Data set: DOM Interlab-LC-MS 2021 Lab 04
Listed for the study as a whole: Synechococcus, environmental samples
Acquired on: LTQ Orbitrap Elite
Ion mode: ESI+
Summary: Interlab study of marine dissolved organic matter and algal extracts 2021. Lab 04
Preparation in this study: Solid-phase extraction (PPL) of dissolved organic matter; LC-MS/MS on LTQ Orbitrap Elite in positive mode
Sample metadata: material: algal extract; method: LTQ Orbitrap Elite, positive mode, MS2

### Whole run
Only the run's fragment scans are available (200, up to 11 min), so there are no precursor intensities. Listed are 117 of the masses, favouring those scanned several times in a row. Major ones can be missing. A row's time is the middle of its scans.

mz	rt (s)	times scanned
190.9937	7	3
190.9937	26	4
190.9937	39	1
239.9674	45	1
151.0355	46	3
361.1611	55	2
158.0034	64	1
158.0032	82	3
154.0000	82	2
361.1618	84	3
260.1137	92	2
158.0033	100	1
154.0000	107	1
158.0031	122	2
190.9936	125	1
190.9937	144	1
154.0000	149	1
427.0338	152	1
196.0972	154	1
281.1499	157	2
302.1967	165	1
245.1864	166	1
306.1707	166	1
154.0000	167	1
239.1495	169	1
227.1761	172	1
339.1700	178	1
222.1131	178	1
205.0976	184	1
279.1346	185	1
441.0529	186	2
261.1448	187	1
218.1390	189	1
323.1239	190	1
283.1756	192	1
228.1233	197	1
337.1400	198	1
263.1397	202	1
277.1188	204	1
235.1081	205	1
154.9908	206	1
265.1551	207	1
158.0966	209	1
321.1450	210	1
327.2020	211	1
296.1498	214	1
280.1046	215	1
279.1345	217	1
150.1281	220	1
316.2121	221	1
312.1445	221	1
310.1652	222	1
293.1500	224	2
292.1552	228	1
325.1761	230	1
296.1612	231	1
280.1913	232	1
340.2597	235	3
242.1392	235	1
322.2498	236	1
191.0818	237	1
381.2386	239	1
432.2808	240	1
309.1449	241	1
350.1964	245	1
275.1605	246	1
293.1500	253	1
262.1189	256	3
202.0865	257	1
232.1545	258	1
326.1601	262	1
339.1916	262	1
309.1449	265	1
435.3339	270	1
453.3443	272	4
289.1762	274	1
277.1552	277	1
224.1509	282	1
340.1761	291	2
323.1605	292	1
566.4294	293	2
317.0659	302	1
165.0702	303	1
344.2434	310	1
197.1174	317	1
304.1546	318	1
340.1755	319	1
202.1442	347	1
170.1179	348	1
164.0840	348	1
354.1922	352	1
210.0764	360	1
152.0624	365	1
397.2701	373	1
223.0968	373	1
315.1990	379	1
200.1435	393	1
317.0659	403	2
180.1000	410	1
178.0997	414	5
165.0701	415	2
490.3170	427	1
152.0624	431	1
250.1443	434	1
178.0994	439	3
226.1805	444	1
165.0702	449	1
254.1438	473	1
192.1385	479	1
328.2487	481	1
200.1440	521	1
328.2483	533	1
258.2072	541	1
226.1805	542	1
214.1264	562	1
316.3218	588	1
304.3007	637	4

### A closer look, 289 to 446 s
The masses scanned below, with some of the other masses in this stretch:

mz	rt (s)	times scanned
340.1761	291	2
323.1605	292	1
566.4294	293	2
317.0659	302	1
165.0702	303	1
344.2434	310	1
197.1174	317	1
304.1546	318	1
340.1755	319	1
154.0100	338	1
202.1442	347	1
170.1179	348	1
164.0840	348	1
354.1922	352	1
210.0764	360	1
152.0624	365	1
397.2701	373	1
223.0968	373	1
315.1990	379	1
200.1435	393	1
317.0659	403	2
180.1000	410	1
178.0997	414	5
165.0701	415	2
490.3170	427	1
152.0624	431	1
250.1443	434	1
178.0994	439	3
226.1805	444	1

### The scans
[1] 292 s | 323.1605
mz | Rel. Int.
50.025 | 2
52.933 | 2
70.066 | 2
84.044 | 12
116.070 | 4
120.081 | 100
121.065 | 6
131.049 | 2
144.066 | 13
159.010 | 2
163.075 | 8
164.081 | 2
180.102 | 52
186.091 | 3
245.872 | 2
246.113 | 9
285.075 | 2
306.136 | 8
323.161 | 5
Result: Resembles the [M+H]+ spectrum of 3-amino-4-((1-methoxy-1-oxo-3-phenylpropan-2-yl)amino)-2-oxobutanoic acid pentanoyl chloride (CCCCC(=O)NC(CNC(Cc1ccccc1)C(=O)OC)C(=O)C(=O)O, m/z 379.1864); the precursor differs by -C3H4O. So [M+H]+ of C16H22N2O5. The scaffold is a hypothesis.
Annotated peaks:
- 323.161 precursor
- 180.102 C10H14NO2+
- 163.075 C10H11O2+
- 144.066 C6H10NO3+
- 131.049 C9H7O+
- 121.065 C8H9O+
- 120.081 C8H10N+
- 116.070 C5H10NO2+

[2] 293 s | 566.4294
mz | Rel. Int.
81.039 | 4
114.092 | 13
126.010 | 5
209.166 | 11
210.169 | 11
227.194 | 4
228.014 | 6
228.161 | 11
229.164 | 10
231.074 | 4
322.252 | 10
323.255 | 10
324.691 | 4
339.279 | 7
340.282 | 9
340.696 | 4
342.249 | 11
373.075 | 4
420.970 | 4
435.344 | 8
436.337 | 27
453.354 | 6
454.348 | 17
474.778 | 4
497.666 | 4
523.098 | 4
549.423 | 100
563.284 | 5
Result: Ion formula probably C30H56N5O5+. This scan alone may not settle the call.

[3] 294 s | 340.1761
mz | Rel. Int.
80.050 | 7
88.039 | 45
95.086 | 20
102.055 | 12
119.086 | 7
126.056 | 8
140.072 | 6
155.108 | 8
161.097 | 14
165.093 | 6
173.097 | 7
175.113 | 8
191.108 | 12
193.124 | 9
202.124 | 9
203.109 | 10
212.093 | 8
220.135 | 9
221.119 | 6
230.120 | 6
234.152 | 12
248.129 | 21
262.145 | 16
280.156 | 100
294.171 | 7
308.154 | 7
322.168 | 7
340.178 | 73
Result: Ion C17H26NO6+, likely [M+H]+ of C17H25NO6; structure open. (p = 0.76). Likely class: Carboxylic acids and derivatives.
Annotated peaks:
- 340.178 precursor
- 294.171 C16H24NO4+ loss of CH2O2
- 280.156 C15H22NO4+ loss of C2H4O2
- 262.145 C15H20NO3+ loss of C2H6O3
- 248.129 C14H18NO3+ loss of C3H8O3
- 221.119 C13H17O3+
- 202.124 C13H16NO+
- 191.108 C12H15O2+
- 175.113 C12H15O+
- 173.097 C12H13O+
- 161.097 C11H13O+
- 155.108 C9H15O2+
- 140.072 C7H10NO2+
- 126.056 C6H8NO2+
- 119.086 C9H11+
- 102.055 C4H8NO2+
- 95.086 C7H11+
- 88.039 C3H6NO2+
- 80.050 C5H6N+

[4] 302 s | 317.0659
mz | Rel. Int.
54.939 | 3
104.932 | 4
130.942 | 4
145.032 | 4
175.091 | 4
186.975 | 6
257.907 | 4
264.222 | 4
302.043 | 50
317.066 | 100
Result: Composition C16H13O7+; not identified further. (p = 0.98). Likely class: Flavonoids.
Annotated peaks:
- 317.066 precursor
- 302.043 C15H10O7+•

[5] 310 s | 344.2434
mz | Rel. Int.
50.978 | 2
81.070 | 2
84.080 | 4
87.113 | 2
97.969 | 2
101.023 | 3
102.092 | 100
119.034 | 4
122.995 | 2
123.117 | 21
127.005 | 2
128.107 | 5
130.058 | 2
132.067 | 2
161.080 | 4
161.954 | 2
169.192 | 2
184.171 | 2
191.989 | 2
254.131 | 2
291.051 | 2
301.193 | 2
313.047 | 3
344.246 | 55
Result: Ion C18H34NO5+, likely [M+H]+ of C18H33NO5; structure open. (p = 0.95). Likely class: Fatty Acyls.
Ranked candidates for C18H33NO5 [M+H]+:
- CCCOC(=O)CCC(=O)OC1CC(C)(C)N(CCO)C(C)(C)C1 (in silico): 0.07
- CC(C)OC(=O)CCC(=O)OC1CC(C)(C)N(CCO)C(C)(C)C1 (in silico): 0.04
- something else: 0.89
Annotated peaks:
- 344.246 precursor
- 161.080 C7H13O4+
- 128.107 C7H14NO+
- 123.117 C9H15+
- 102.092 C5H12NO+

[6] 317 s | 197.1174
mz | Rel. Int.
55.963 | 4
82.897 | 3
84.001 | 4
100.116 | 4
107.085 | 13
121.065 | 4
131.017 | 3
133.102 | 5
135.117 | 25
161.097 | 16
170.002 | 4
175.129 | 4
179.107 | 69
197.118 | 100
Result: C11H16O3, [M+H]+: Loliolide or an isomer (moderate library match). CC1(C)CC(O)CC2(C)OC(=O)C=C12. Class: Organoheterocyclic compounds / Benzofurans.
Annotated peaks:
- 197.118 precursor
- 179.107 C11H15O2+ loss of H2O
- 161.097 C11H13O+ loss of 2 H2O
- 135.117 C10H15+ loss of CH2O3
- 133.102 C10H13+ loss of CH2O2 + H2O
- 121.065 C8H9O+ loss of C3H8O2
- 107.085 C8H11+ loss of C3H6O3

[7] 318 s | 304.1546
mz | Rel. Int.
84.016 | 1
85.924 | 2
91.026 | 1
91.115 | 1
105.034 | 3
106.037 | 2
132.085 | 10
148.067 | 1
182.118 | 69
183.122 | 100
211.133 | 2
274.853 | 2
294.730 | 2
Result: Tentatively Cocaine, COC(=O)C1C(OC(=O)c2ccccc2)CC2CCC1N2C (C17H21NO4, [M+H]+). Some main peaks are unassigned, so the spectrum may be mixed.

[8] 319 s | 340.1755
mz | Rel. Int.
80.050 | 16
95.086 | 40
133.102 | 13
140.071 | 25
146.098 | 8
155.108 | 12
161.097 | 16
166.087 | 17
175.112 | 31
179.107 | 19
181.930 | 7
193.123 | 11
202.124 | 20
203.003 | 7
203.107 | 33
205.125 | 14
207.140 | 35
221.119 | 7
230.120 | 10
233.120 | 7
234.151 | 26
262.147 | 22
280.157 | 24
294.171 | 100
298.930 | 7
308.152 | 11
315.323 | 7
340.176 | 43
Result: Ion C17H26NO6+, likely [M+H]+ of C17H25NO6; structure open. (p = 0.95).
Annotated peaks:
- 340.176 precursor
- 294.171 C16H24NO4+ loss of CH2O2
- 221.119 C13H17O3+
- 203.107 C13H15O2+
- 193.123 C12H17O2+
- 179.107 C11H15O2+
- 175.112 C12H15O+
- 166.087 C9H12NO2+
- 161.097 C11H13O+
- 155.108 C9H15O2+
- 146.098 C10H12N+
- 140.071 C7H10NO2+
- 133.102 C10H13+
- 95.086 C7H11+
- 80.050 C5H6N+

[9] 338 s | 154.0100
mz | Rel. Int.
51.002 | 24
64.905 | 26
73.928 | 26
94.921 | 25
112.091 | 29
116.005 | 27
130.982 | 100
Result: Reads as inorganic or metal-containing ion. (p = 0.65)

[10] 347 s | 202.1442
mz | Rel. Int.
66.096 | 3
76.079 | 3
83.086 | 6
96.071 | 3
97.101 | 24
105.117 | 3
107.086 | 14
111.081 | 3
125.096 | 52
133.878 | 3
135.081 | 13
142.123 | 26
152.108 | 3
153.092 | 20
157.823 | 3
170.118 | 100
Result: Ion C10H20NO3+, likely [M+H]+ of C10H19NO3; structure open. (p = 0.98). Likely class: Fatty Acyls.
Ranked candidates for C10H19NO3 [M+H]+:
- methyl 9-amino-9-oxononanoate, COC(=O)CCCCCCCC(N)=O: 0.42
- 10-amino-10-oxodecanoic acid, NC(=O)CCCCCCCCC(=O)O: 0.03
- 8-amino-3,6-dimethyl-8-oxooctanoic acid, CC(CCC(C)CC(=O)O)CC(N)=O: 0.03
- something else: 0.52
Annotated peaks:
- 170.118 C9H16NO2+ loss of CH4O
- 153.092 C9H13O2+
- 142.123 C8H16NO+ loss of C2H4O2
- 135.081 C9H11O+
- 125.096 C8H13O+ loss of C2H7NO2
- 107.086 C8H11+
- 97.101 C7H13+
- 83.086 C6H11+

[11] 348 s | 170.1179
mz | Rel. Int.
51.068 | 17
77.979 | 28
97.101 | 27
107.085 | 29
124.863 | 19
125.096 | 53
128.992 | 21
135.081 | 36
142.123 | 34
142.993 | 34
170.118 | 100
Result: Composition C9H16NO2+; not identified further. May be an in-source fragment. (p = 0.97).
Annotated peaks:
- 170.118 precursor
- 142.123 C8H16NO+ loss of CO
- 135.081 C9H11O+ loss of H2O + NH3
- 125.096 C8H13O+ loss of CH3NO
- 107.085 C8H11+ loss of CH5NO2
- 97.101 C7H13+ loss of C2H3NO2

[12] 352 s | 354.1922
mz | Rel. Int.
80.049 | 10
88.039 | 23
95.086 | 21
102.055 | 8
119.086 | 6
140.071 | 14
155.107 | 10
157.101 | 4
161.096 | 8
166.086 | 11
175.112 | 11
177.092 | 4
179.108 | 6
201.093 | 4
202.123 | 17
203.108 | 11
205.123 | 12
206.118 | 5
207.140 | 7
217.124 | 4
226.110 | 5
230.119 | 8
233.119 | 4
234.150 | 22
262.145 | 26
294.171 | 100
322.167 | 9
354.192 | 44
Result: Ion C18H28NO6+, likely [M+H]+ of C18H27NO6; structure open. (p = 0.97).
Ranked candidates for C18H27NO6 [M+H]+:
- COC(=O)CC1C(C(C)=CC=CC(C)C(=O)OC)CNC1C(=O)OC (in silico): 0.14
- something else: 0.86
Annotated peaks:
- 354.192 precursor
- 322.167 C17H24NO5+ loss of CH4O
- 294.171 C16H24NO4+ loss of C2H4O2
- 262.145 C15H20NO3+ loss of C3H8O3
- 234.150 C14H20NO2+
- 206.118 C12H16NO2+
- 205.123 C13H17O2+
- 203.108 C13H15O2+
- 202.123 C13H16NO+
- 175.112 C12H15O+
- 166.086 C9H12NO2+
- 161.096 C11H13O+
- 157.101 C12H13+
- 155.107 C9H15O2+
- 140.071 C7H10NO2+
- 119.086 C9H11+
- 102.055 C4H8NO2+
- 95.086 C7H11+
- 88.039 C3H6NO2+
- 80.049 C5H6N+

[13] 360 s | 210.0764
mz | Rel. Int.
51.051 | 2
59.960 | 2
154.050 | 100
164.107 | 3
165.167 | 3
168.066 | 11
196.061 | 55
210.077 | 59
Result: Composition C10H12NO4+; not identified further. (p = 0.99).
Annotated peaks:
- 210.077 precursor
- 196.061 C9H10NO4+ loss of CH2
- 168.066 C8H10NO3+ loss of C2H2O
- 154.050 C7H8NO3+ loss of C3H4O

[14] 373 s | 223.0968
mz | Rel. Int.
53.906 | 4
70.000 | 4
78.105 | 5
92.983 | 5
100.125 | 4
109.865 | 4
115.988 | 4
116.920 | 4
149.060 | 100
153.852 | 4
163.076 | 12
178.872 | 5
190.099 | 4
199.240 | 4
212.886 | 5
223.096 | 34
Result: Composition C12H15O4+; not identified further. (p = 0.97).
Annotated peaks:
- 223.096 precursor
- 163.076 C10H11O2+ loss of C2H4O2
- 149.060 C9H9O2+ loss of C3H6O2

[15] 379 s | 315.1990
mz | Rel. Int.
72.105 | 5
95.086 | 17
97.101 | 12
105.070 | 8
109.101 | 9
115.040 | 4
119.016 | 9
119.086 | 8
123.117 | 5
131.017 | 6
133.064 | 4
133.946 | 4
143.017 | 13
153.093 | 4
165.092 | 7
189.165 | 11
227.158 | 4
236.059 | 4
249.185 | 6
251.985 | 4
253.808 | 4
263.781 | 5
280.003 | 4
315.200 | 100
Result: Formula only (level 4): ion C17H31O3S+; adduct uncertain.
Annotated peaks:
- 315.200 precursor
- 249.185 C16H25O2+
- 189.165 C14H21+
- 165.092 C10H13O2+
- 143.017 C6H7O2S+
- 133.064 C9H9O+
- 131.017 C5H7O2S+
- 123.117 C9H15+
- 119.086 C9H11+
- 119.016 C4H7O2S+
- 115.040 C5H7O3+
- 109.101 C8H13+
- 105.070 C8H9+
- 97.101 C7H13+
- 95.086 C7H11+

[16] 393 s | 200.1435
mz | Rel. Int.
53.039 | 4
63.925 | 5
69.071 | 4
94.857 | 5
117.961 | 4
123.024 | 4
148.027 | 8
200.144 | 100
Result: Ion formula probably C14H18N+.

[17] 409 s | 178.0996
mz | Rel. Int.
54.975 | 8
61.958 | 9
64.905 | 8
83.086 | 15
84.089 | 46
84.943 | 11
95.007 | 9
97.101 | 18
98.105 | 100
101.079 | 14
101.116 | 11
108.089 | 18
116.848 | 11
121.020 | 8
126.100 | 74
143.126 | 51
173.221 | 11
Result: Composition C8H17ClNO+; not identified further. This scan alone may not settle the call. Some main peaks are unassigned, so the spectrum may be mixed.

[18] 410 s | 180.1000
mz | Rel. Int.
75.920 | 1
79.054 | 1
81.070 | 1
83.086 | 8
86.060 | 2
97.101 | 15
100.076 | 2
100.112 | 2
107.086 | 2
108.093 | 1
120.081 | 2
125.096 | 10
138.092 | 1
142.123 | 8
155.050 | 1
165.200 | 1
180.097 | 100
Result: Fragments with one fitting formula: 125.096 C8H13O+, 100.112 C6H14N+, 100.076 C5H10NO+, 97.101 C7H13+, 86.060 C4H8NO+, 83.086 C6H11+, 81.070 C6H9+. No formula scored well. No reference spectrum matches.

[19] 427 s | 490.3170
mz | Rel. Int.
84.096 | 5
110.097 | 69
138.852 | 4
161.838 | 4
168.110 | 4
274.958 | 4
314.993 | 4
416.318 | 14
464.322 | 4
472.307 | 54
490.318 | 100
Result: Composition C28H44NO6+; not identified further. (p = 1.00).
Ranked candidates for C28H43NO6 [M+H]+:
- Borrelidin, CC1CC(C)CC(C)C(O)C(C#N)=CC=CCC(C2CCCC2C(=O)O)OC(=O)CC(O)C(C)C1: 0.14
- something else: 0.86
Annotated peaks:
- 490.318 precursor
- 472.307 C28H42NO5+ loss of H2O
- 416.318 C26H42NO3+ loss of C2H2O3
- 110.097 C7H12N+

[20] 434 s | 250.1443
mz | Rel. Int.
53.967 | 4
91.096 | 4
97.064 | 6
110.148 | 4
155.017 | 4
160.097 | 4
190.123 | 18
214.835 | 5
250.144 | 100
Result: Composition C14H20NO3+; not identified further. (p = 0.91).
Annotated peaks:
- 250.144 precursor
- 190.123 C12H16NO+ loss of C2H4O2
- 160.097 C7H14NO3+ loss of C7H6
- 97.064 C6H9O+

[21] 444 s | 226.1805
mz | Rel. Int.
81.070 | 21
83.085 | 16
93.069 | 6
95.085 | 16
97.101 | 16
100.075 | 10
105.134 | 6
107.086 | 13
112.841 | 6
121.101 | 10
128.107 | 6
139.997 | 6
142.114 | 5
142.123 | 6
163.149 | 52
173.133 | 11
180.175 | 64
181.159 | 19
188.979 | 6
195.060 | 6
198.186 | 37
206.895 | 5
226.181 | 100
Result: Composition C13H24NO2+; not identified further. (p = 1.00).
Annotated peaks:
- 226.181 precursor
- 198.186 C12H24NO+ loss of CO
- 181.159 C12H21O+ loss of CH3NO
- 180.175 C12H22N+ loss of CH2O2
- 173.133 C13H17+ loss of 2 H2O + NH3
- 163.149 C12H19+ loss of CH5NO2
- 142.123 C8H16NO+ loss of C5H8O
- 128.107 C7H14NO+ loss of C6H10O
- 121.101 C9H13+
- 107.086 C8H11+
- 100.075 C5H10NO+
- 97.101 C7H13+
- 95.085 C7H11+
- 83.085 C6H11+
- 81.070 C6H9+

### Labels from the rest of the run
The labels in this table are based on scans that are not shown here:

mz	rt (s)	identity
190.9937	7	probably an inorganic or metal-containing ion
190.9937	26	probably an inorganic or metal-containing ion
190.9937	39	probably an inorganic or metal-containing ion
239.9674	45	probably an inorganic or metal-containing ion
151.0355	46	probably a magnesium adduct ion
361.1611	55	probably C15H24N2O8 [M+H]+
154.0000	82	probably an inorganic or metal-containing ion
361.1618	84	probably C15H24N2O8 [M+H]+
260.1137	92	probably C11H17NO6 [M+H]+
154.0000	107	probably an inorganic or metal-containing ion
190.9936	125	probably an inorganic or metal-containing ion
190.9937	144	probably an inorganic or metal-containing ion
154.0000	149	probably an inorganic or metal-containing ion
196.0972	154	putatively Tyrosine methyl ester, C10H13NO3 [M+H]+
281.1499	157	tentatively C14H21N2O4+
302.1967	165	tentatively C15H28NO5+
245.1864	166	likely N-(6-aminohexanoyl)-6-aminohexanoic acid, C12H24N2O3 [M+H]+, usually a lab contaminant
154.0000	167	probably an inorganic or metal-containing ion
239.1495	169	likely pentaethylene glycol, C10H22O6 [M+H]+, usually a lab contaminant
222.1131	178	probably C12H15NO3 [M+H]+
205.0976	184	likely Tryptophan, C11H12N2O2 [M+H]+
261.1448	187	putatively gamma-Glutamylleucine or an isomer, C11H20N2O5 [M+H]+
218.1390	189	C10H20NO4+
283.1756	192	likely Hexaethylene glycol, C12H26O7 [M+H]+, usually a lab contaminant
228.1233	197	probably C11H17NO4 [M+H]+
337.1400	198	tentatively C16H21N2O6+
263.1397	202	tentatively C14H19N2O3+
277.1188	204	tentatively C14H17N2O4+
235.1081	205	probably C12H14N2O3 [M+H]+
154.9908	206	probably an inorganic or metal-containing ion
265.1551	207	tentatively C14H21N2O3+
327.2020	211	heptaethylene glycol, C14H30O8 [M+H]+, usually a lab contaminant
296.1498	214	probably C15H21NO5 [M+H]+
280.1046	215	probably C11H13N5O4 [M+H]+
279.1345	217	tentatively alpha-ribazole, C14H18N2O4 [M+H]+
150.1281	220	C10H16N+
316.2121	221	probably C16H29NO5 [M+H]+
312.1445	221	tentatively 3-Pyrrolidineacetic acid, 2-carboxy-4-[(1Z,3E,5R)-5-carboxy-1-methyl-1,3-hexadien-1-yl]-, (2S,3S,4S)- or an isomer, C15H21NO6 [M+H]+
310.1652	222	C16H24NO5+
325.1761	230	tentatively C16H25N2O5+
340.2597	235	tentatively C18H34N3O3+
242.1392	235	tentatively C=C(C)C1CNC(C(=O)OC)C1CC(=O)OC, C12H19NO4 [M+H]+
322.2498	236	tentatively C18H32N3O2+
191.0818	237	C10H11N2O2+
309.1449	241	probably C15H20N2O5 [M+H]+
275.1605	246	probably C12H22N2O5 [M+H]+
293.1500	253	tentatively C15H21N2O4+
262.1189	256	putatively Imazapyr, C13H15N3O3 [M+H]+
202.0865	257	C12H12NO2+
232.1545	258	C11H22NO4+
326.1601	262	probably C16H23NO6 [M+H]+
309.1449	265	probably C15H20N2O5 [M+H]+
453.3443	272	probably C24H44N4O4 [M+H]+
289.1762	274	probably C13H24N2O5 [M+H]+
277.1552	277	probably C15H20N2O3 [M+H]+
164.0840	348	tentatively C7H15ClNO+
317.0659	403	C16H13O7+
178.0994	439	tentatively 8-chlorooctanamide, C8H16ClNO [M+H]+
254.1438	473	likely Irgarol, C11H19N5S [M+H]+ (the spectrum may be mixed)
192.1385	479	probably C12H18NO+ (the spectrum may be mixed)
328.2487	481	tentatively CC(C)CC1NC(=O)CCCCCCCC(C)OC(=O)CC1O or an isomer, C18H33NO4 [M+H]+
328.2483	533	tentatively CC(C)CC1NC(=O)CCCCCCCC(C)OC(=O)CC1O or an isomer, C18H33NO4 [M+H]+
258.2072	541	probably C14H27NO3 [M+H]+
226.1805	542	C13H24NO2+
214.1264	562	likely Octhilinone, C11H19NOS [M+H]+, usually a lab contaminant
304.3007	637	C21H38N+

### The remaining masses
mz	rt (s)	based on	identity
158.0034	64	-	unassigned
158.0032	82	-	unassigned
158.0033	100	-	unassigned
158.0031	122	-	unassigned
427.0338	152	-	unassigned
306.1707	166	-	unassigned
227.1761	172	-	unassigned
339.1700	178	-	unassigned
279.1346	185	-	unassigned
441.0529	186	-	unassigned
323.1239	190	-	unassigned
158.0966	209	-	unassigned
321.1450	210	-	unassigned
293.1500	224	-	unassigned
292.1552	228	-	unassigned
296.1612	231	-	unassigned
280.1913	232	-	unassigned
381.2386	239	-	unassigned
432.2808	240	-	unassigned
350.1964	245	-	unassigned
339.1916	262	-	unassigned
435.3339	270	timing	probably [M+H-H2O]+ of the molecule that gives 453.3443 (C24H44N4O4)
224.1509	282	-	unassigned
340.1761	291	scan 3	probably C17H25NO6 [M+H]+
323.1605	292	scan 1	probably C16H22N2O5 [M+H]+
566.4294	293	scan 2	tentatively C30H56N5O5+
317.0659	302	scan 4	C16H13O7+
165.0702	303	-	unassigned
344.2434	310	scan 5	probably C18H33NO5 [M+H]+
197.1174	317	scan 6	tentatively Loliolide or an isomer, C11H16O3 [M+H]+
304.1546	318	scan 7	tentatively Cocaine, C17H21NO4 [M+H]+ (the spectrum may be mixed)
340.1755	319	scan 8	probably C17H25NO6 [M+H]+
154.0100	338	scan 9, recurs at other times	probably an inorganic or metal-containing ion (perhaps background, or a peak's tail)
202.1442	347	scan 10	probably C10H19NO3 [M+H]+
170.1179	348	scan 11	C9H16NO2+
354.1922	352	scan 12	probably C18H27NO6 [M+H]+
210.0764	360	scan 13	C10H12NO4+
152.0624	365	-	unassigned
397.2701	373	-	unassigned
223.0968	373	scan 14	C12H15O4+
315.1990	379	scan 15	C17H31O3S+
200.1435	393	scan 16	tentatively C14H18N+
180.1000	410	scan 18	unassigned
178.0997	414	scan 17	probably C8H17ClNO+ (the spectrum may be mixed)
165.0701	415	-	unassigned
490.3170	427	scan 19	C28H44NO6+
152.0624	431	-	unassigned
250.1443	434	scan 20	C14H20NO3+
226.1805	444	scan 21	C13H24NO2+
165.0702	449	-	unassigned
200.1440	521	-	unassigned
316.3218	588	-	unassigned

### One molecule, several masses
- At 272 s, 2 masses probably come from one molecule, C24H44N4O4: 453.3443 [M+H]+ and 435.3339 [M+H-H2O]+.